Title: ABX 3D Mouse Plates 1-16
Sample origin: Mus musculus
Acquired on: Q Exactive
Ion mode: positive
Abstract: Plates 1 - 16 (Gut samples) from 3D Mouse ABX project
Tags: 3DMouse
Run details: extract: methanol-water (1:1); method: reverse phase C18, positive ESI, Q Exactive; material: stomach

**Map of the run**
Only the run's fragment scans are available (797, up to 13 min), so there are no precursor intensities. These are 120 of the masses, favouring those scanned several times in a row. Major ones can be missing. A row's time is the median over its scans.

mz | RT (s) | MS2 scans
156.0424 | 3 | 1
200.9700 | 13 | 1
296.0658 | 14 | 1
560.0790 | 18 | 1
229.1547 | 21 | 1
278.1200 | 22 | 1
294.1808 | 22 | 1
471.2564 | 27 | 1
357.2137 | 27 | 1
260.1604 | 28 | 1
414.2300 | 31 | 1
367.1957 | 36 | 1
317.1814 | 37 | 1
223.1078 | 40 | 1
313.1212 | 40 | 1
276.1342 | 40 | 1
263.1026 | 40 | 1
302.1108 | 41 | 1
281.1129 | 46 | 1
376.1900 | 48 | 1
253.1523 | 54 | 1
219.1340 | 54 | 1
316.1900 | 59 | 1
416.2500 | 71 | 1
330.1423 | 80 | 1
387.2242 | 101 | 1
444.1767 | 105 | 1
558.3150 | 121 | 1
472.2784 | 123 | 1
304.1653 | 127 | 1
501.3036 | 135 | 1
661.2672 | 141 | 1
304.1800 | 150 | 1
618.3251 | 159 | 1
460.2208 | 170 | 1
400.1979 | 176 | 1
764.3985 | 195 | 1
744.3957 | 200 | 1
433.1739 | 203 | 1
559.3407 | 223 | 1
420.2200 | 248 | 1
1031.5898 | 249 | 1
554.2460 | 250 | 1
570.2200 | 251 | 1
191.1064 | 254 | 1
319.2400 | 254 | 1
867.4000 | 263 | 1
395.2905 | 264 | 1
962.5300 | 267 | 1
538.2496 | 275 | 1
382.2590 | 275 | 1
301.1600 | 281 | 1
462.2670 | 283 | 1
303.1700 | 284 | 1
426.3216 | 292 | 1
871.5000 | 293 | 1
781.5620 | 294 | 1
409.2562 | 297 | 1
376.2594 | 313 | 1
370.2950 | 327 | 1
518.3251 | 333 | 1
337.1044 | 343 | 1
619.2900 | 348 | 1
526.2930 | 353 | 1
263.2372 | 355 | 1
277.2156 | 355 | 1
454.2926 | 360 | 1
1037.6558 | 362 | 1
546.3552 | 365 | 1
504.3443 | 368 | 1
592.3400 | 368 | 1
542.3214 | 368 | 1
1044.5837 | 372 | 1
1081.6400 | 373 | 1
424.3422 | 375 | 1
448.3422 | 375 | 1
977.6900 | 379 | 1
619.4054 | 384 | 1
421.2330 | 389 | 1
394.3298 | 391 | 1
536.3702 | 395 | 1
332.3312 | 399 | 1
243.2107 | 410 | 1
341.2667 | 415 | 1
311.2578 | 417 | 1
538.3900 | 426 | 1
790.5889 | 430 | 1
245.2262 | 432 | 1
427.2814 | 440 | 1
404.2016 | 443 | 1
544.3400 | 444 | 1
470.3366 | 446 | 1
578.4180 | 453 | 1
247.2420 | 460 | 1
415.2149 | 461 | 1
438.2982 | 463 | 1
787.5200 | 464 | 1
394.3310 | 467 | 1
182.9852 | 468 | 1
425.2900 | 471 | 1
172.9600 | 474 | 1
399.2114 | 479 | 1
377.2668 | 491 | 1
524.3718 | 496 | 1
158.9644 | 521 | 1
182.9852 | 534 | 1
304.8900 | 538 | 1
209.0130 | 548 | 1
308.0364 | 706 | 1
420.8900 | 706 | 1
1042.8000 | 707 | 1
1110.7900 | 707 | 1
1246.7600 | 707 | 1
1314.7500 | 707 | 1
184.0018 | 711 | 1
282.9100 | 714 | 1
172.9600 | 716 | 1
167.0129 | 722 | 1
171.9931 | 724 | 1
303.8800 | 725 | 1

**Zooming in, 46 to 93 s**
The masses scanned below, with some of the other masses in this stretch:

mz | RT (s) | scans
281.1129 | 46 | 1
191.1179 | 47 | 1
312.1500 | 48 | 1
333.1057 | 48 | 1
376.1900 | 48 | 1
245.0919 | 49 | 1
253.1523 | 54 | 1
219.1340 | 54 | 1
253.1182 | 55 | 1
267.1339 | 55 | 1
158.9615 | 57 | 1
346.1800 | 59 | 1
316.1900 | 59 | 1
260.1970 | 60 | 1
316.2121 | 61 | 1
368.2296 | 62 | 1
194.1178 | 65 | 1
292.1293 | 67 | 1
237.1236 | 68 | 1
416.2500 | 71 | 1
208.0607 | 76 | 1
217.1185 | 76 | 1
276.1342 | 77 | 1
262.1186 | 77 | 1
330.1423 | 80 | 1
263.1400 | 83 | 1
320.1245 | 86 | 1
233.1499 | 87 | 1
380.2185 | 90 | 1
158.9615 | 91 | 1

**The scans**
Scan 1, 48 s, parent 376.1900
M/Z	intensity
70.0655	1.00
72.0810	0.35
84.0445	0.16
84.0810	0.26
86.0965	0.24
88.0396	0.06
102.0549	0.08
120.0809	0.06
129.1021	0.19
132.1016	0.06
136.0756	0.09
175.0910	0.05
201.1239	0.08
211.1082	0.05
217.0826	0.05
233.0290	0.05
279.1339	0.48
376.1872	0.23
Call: Best ion formula, uncertain: C16H30N3O5S+. This spectrum alone may not be enough to confirm it. Confidence 0.59.
Fragment ions: m/z 376.1872 precursor | m/z 279.1339 C14H19N2O4+ | m/z 217.0826 C8H13N2O5+ | m/z 211.1082 C10H15N2O3+ | m/z 201.1239 C9H17N2O3+ | m/z 175.0910 C7H15N2OS+ | m/z 136.0756 C8H10NO+ | m/z 132.1016 C6H14NO2+ | m/z 129.1021 C6H13N2O+ | m/z 120.0809 C8H10N+ | m/z 102.0549 C4H8NO2+ | m/z 88.0396 C3H6NO2+ | m/z 86.0965 C5H12N+ | m/z 84.0810 C5H10N+ | m/z 84.0445 C4H6NO+ | m/z 72.0810 C4H10N+ | m/z 70.0655 C4H8N+

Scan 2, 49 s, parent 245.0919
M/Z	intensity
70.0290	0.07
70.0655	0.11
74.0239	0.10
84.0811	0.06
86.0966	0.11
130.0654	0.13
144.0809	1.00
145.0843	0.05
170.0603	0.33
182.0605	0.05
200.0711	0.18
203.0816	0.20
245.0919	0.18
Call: The ion is C13H13N2O3+. A better scan would help confirm this. Confidence 0.90.
Fragment ions: m/z 245.0919 precursor | m/z 203.0816 C11H11N2O2+ (C2H2O lost) | m/z 200.0711 C12H10NO2+ (CH3NO lost) | m/z 182.0605 C12H8NO+ (CH5NO2 lost) | m/z 170.0603 C11H8NO+ (C2H5NO2 lost) | m/z 144.0809 C10H10N+ | m/z 130.0654 C9H8N+ | m/z 74.0239 C2H4NO2+ | m/z 70.0655 C4H8N+ | m/z 70.0290 C3H4NO+
Candidates for C13H12N2O3 [M+H]+, with the chance of each: 2-[2-(1H-indol-3-yl)-4-oxoazetidin-1-yl]acetic acid, O=C(O)CN1C(=O)CC1c1c[nH]c2ccccc12 (0.10) | O=Cn1c2c(c3ccccc31)CC(C(=O)O)NC2 (0.07) | other (0.83)

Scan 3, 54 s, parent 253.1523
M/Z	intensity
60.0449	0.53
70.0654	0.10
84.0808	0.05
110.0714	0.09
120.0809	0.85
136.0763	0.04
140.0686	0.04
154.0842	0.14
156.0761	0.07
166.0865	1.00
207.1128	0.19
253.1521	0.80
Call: Likely formula C11H22N2O3 ([M+Na]+, ion C11H22N2NaO3+). Confidence 0.82. Class: Carboxylic acids and derivatives.
Fragment ions: m/z 253.1521 precursor | m/z 166.0865 C9H12NO2+ | m/z 154.0842 C6H13NNaO2+ (C5H9NO lost) | m/z 140.0686 C5H11NNaO2+ | m/z 136.0763 C8H10NO+ | m/z 120.0809 C8H10N+ | m/z 84.0808 C5H10N+ | m/z 70.0654 C4H8N+ | m/z 60.0449 C2H6NO+

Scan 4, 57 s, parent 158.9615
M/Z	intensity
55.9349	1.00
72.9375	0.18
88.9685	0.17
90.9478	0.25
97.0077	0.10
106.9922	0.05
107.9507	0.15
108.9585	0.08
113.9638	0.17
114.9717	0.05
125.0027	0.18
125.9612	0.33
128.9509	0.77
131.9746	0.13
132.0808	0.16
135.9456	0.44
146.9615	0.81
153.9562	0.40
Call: Reads as salt cluster ion. Confidence 0.80.

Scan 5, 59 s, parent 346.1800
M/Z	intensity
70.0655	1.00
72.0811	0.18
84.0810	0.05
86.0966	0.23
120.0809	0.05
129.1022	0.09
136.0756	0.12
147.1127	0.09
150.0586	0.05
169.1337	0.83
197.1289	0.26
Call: [M+H]+ of C15H27N3O4S; probably Pro-Val-Met, CSCCC(NC(=O)C(NC(=O)C1CCCN1)C(C)C)C(=O)O or a near isomer. Confidence 0.72.
Fragment ions: m/z 197.1289 C10H17N2O2+ | m/z 169.1337 C9H17N2O+ | m/z 150.0586 C5H12NO2S+ | m/z 147.1127 C6H15N2O2+ | m/z 136.0756 C8H10NO+ | m/z 129.1022 C6H13N2O+ | m/z 120.0809 C8H10N+ | m/z 86.0966 C5H12N+ | m/z 84.0810 C5H10N+ | m/z 72.0811 C4H10N+ | m/z 70.0655 C4H8N+

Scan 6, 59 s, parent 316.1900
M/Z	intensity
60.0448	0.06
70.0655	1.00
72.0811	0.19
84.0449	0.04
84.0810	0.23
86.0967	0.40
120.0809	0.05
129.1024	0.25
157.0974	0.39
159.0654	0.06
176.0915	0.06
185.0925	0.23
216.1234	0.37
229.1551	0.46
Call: Fragments with one fitting formula: 129.1024 C6H13N2O+, 120.0809 C8H10N+, 86.0967 C5H12N+, 84.0810 C5H10N+, 72.0811 C4H10N+, 70.0655 C4H8N+, 60.0448 C2H6NO+. Often a marker: 86.0967 (leucine or isoleucine immonium), 84.0810 (lysine or pipecolate immonium), 70.0655 (proline immonium); isomers are possible. No formula scored well. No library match.

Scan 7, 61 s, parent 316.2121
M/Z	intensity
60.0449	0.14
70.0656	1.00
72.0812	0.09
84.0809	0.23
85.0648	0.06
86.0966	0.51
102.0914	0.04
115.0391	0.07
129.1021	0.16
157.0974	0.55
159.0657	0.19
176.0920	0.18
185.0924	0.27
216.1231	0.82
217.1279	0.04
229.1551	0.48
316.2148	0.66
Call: Fragments with one fitting formula: 159.0657 C7H11O4+, 129.1021 C6H13N2O+, 115.0391 C5H7O3+, 86.0966 C5H12N+, 85.0648 C5H9O+, 84.0809 C5H10N+, 72.0812 C4H10N+, 70.0656 C4H8N+, 60.0449 C2H6NO+. Often a marker: 86.0966 (leucine or isoleucine immonium), 84.0809 (lysine or pipecolate immonium), 70.0656 (proline immonium); isomers are possible. No formula scored well. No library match.

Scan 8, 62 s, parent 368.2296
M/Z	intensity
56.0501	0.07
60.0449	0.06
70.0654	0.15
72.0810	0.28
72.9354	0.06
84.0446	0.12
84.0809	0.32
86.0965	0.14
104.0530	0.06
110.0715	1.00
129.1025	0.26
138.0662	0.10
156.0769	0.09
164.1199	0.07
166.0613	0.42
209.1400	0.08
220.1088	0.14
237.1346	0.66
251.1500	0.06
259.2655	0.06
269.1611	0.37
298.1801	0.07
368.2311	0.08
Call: [M+H]+ of C17H29N5O4; a weak lead is CC(C)CC(NC(=O)C(Cc1cnc[nH]1)NC(=O)C(N)C(C)C)C(=O)O or something close to it. Confidence 0.52. Class: Polypeptides.
Fragment ions: m/z 368.2311 precursor | m/z 269.1611 C12H21N4O3+ (C5H9NO lost) | m/z 251.1500 C12H19N4O2+ | m/z 237.1346 C11H17N4O2+ | m/z 220.1088 C11H14N3O2+ | m/z 209.1400 C10H17N4O+ | m/z 166.0613 C7H8N3O2+ | m/z 156.0769 C6H10N3O2+ | m/z 138.0662 C6H8N3O+ | m/z 129.1025 C6H13N2O+ | m/z 110.0715 C5H8N3+ | m/z 86.0965 C5H12N+ | m/z 84.0809 C5H10N+ | m/z 84.0446 C4H6NO+ | m/z 72.0810 C4H10N+ | m/z 70.0654 C4H8N+ | m/z 60.0449 C2H6NO+ | m/z 56.0501 C3H6N+
Candidates for C17H29N5O4 [M+H]+, with the chance of each: CCC(C)C(NC(=O)C(Cc1cnc[nH]1)NC(=O)C(N)C(C)C)C(=O)O (0.12) | CC(C)CC(NC(=O)C(Cc1cnc[nH]1)NC(=O)C(N)C(C)C)C(=O)O (0.12) | other (0.76)

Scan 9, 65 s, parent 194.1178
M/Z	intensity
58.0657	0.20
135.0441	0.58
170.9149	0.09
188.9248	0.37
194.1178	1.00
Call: [M]+ of C11H16NO2; a weak lead is (4-carboxyphenyl)methyl-trimethylazanium, C[N+](C)(C)Cc1ccc(C(=O)O)cc1 or something close to it. Confidence 0.52. Class: Benzene and substituted derivatives.
Fragment ions: m/z 194.1178 precursor | m/z 135.0441 C8H7O2+ (C3H9N lost) | m/z 58.0657 C3H8N+
Candidates for C11H16NO2 [M]+, with the chance of each: (4-carboxyphenyl)methyl-trimethylazanium, C[N+](C)(C)Cc1ccc(C(=O)O)cc1 (0.43) | (3-carboxyphenyl)methyl-trimethylazanium, C[N+](C)(C)Cc1cccc(C(=O)O)c1 (0.03) | other (0.54)

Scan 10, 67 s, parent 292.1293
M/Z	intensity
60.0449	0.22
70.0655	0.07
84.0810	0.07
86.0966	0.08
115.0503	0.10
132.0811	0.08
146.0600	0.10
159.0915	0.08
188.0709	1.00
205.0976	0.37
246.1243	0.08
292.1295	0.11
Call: [M+H]+ of C14H17N3O4; probably NC(CO)C(=O)NC(Cc1c[nH]c2ccccc12)C(=O)O or a near isomer. Confidence 0.73.
Fragment ions: m/z 292.1295 precursor | m/z 246.1243 C13H16N3O2+ (CH2O2 lost) | m/z 205.0976 C11H13N2O2+ (C3H5NO2 lost) | m/z 188.0709 C11H10NO2+ | m/z 159.0915 C10H11N2+ | m/z 146.0600 C9H8NO+ | m/z 132.0811 C9H10N+ | m/z 115.0503 C4H7N2O2+ | m/z 86.0966 C5H12N+ | m/z 84.0810 C5H10N+ | m/z 70.0655 C4H8N+ | m/z 60.0449 C2H6NO+

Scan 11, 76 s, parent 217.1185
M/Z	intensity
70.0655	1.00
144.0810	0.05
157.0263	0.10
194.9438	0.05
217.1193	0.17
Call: Likely formula C9H16N2O4 ([M+H]+, ion C9H17N2O4+). Confidence 0.89. Class: Carboxylic acids and derivatives.
Fragment ions: m/z 217.1193 precursor | m/z 70.0655 C4H8N+
Candidates for C9H16N2O4 [M+H]+, with the chance of each: prolylthreonine, CC(O)C(NC(=O)C1CCCN1)C(=O)O (0.08) | 2-amino-4-[(2S)-pyrrolidine-2-carbonyl]oxybutanoic acid, NC(CCOC(=O)C1CCCN1)C(=O)O (0.03) | other (0.89)

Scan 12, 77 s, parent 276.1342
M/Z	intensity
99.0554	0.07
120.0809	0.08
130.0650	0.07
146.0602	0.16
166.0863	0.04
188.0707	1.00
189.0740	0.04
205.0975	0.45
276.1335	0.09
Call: [M+H]+ of C14H17N3O3; probably Alanyl-tryptophan, CC(N)C(=O)NC(Cc1c[nH]c2ccccc12)C(=O)O or a near isomer. Confidence 0.73. Class: Carboxylic acids and derivatives.
Fragment ions: m/z 276.1335 precursor | m/z 205.0975 C11H13N2O2+ (C3H5NO lost) | m/z 188.0707 C11H10NO2+ (C3H8N2O lost) | m/z 166.0863 C9H12NO2+ | m/z 146.0602 C9H8NO+ | m/z 130.0650 C9H8N+ | m/z 120.0809 C8H10N+ | m/z 99.0554 C4H7N2O+

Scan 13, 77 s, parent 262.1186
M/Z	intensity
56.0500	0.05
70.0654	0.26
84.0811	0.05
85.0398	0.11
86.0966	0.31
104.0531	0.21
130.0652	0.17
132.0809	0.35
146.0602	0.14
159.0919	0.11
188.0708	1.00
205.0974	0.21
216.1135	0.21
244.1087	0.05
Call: [M+H]+ of C13H15N3O3; probably Glycyl-tryptophan, NCC(=O)NC(Cc1c[nH]c2ccccc12)C(=O)O or a near isomer. Confidence 0.73. Class: Carboxylic acids and derivatives.
Fragment ions: m/z 244.1087 C13H14N3O2+ (H2O lost) | m/z 216.1135 C12H14N3O+ (CH2O2 lost) | m/z 205.0974 C11H13N2O2+ (C2H3NO lost) | m/z 188.0708 C11H10NO2+ (C2H6N2O lost) | m/z 159.0919 C10H11N2+ | m/z 146.0602 C9H8NO+ | m/z 132.0809 C9H10N+ | m/z 130.0652 C9H8N+ | m/z 86.0966 C5H12N+ | m/z 85.0398 C3H5N2O+ | m/z 84.0811 C5H10N+ | m/z 70.0654 C4H8N+ | m/z 56.0500 C3H6N+

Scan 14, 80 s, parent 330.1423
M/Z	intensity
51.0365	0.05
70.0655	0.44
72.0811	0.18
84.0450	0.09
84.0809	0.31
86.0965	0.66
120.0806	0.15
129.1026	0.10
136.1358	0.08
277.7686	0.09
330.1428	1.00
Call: Likely formula C15H21N3O4 ([M+Na]+, ion C15H21N3NaO4+). This ion alone may not settle the call. Confidence 0.81.
Fragment ions: m/z 330.1428 precursor | m/z 129.1026 C6H13N2O+ | m/z 120.0806 C8H10N+ | m/z 86.0965 C5H12N+ | m/z 84.0809 C5H10N+ | m/z 84.0450 C4H6NO+ | m/z 72.0811 C4H10N+ | m/z 70.0655 C4H8N+

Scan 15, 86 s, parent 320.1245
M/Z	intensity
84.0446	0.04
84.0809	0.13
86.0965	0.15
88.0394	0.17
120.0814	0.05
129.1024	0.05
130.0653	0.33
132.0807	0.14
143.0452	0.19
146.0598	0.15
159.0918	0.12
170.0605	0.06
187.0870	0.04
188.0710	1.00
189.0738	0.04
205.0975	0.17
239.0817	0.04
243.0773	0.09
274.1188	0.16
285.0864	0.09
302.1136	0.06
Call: [M+H]+ of C15H17N3O5; probably aspartyltryptophan, NC(CC(=O)O)C(=O)NC(Cc1c[nH]c2ccccc12)C(=O)O or a near isomer. Confidence 0.72. Class: Carboxylic acids and derivatives.
Fragment ions: m/z 302.1136 C15H16N3O4+ (H2O lost) | m/z 285.0864 C15H13N2O4+ (H2O + NH3 lost) | m/z 274.1188 C14H16N3O3+ (CH2O2 lost) | m/z 243.0773 C13H11N2O3+ (C2H7NO2 lost) | m/z 239.0817 C14H11N2O2+ | m/z 205.0975 C11H13N2O2+ | m/z 188.0710 C11H10NO2+ | m/z 187.0870 C11H11N2O+ | m/z 170.0605 C11H8NO+ | m/z 159.0918 C10H11N2+ | m/z 146.0598 C9H8NO+ | m/z 143.0452 C5H7N2O3+ | m/z 132.0807 C9H10N+ | m/z 130.0653 C9H8N+ | m/z 129.1024 C6H13N2O+ | m/z 120.0814 C8H10N+ | m/z 88.0394 C3H6NO2+ | m/z 86.0965 C5H12N+ | m/z 84.0809 C5H10N+ | m/z 84.0446 C4H6NO+

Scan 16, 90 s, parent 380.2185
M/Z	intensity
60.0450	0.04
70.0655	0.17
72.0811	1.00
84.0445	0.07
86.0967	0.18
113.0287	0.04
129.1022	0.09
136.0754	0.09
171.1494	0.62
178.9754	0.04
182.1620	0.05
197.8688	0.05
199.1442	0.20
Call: [M+H]+ of C19H29N3O5; a weak lead is Val-Val-Tyr, CC(C)C(N)C(=O)NC(C(=O)NC(Cc1ccc(O)cc1)C(=O)O)C(C)C or something close to it. Confidence 0.70.
Fragment ions: m/z 199.1442 C10H19N2O2+ | m/z 171.1494 C9H19N2O+ | m/z 136.0754 C8H10NO+ | m/z 129.1022 C6H13N2O+ | m/z 86.0967 C5H12N+ | m/z 84.0445 C4H6NO+ | m/z 72.0811 C4H10N+ | m/z 70.0655 C4H8N+ | m/z 60.0450 C2H6NO+

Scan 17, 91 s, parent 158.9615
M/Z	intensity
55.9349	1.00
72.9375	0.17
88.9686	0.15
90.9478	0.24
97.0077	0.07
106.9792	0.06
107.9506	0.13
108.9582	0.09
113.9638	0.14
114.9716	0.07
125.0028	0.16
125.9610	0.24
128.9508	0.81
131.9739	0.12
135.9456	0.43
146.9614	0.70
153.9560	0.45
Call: Reads as salt cluster ion. Confidence 0.80.

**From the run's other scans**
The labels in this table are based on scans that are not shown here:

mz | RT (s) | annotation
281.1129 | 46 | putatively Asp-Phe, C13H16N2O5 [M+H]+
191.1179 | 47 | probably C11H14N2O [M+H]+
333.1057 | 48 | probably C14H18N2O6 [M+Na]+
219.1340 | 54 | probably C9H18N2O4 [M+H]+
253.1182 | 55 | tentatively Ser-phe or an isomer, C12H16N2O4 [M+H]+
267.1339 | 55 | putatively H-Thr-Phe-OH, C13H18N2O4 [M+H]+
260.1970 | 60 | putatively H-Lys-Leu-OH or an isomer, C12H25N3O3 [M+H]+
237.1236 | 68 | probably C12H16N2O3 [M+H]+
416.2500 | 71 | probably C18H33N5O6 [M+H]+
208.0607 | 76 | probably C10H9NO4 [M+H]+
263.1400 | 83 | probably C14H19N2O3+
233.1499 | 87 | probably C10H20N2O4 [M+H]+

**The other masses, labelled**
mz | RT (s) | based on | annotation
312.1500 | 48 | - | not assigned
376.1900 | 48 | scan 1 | tentatively C16H30N3O5S+
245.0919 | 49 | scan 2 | probably C13H13N2O3+
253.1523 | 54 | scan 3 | probably C11H22N2O3 [M+Na]+
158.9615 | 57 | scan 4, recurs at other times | probably a salt cluster ion (perhaps background, or a peak's tail)
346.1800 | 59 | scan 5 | likely Pro-Val-Met or an isomer, C15H27N3O4S [M+H]+
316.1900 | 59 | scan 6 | not assigned
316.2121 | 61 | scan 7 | not assigned
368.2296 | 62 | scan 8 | tentatively CC(C)CC(NC(=O)C(Cc1cnc[nH]1)NC(=O)C(N)C(C)C)C(=O)O or an isomer, C17H29N5O4 [M+H]+
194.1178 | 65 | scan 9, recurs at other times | tentatively (4-carboxyphenyl)methyl-trimethylazanium or an isomer, C11H16NO2 [M]+, usually a lab contaminant (perhaps background, or a peak's tail)
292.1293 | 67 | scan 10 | likely NC(CO)C(=O)NC(Cc1c[nH]c2ccccc12)C(=O)O or an isomer, C14H17N3O4 [M+H]+
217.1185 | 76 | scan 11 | probably C9H16N2O4 [M+H]+
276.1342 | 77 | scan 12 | likely Alanyl-tryptophan or an isomer, C14H17N3O3 [M+H]+
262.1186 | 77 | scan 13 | likely Glycyl-tryptophan or an isomer, C13H15N3O3 [M+H]+
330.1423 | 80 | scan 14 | probably C15H21N3O4 [M+Na]+
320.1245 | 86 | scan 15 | likely aspartyltryptophan or an isomer, C15H17N3O5 [M+H]+
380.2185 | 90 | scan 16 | tentatively Val-Val-Tyr or an isomer, C19H29N3O5 [M+H]+
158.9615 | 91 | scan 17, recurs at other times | probably a salt cluster ion (perhaps background, or a peak's tail)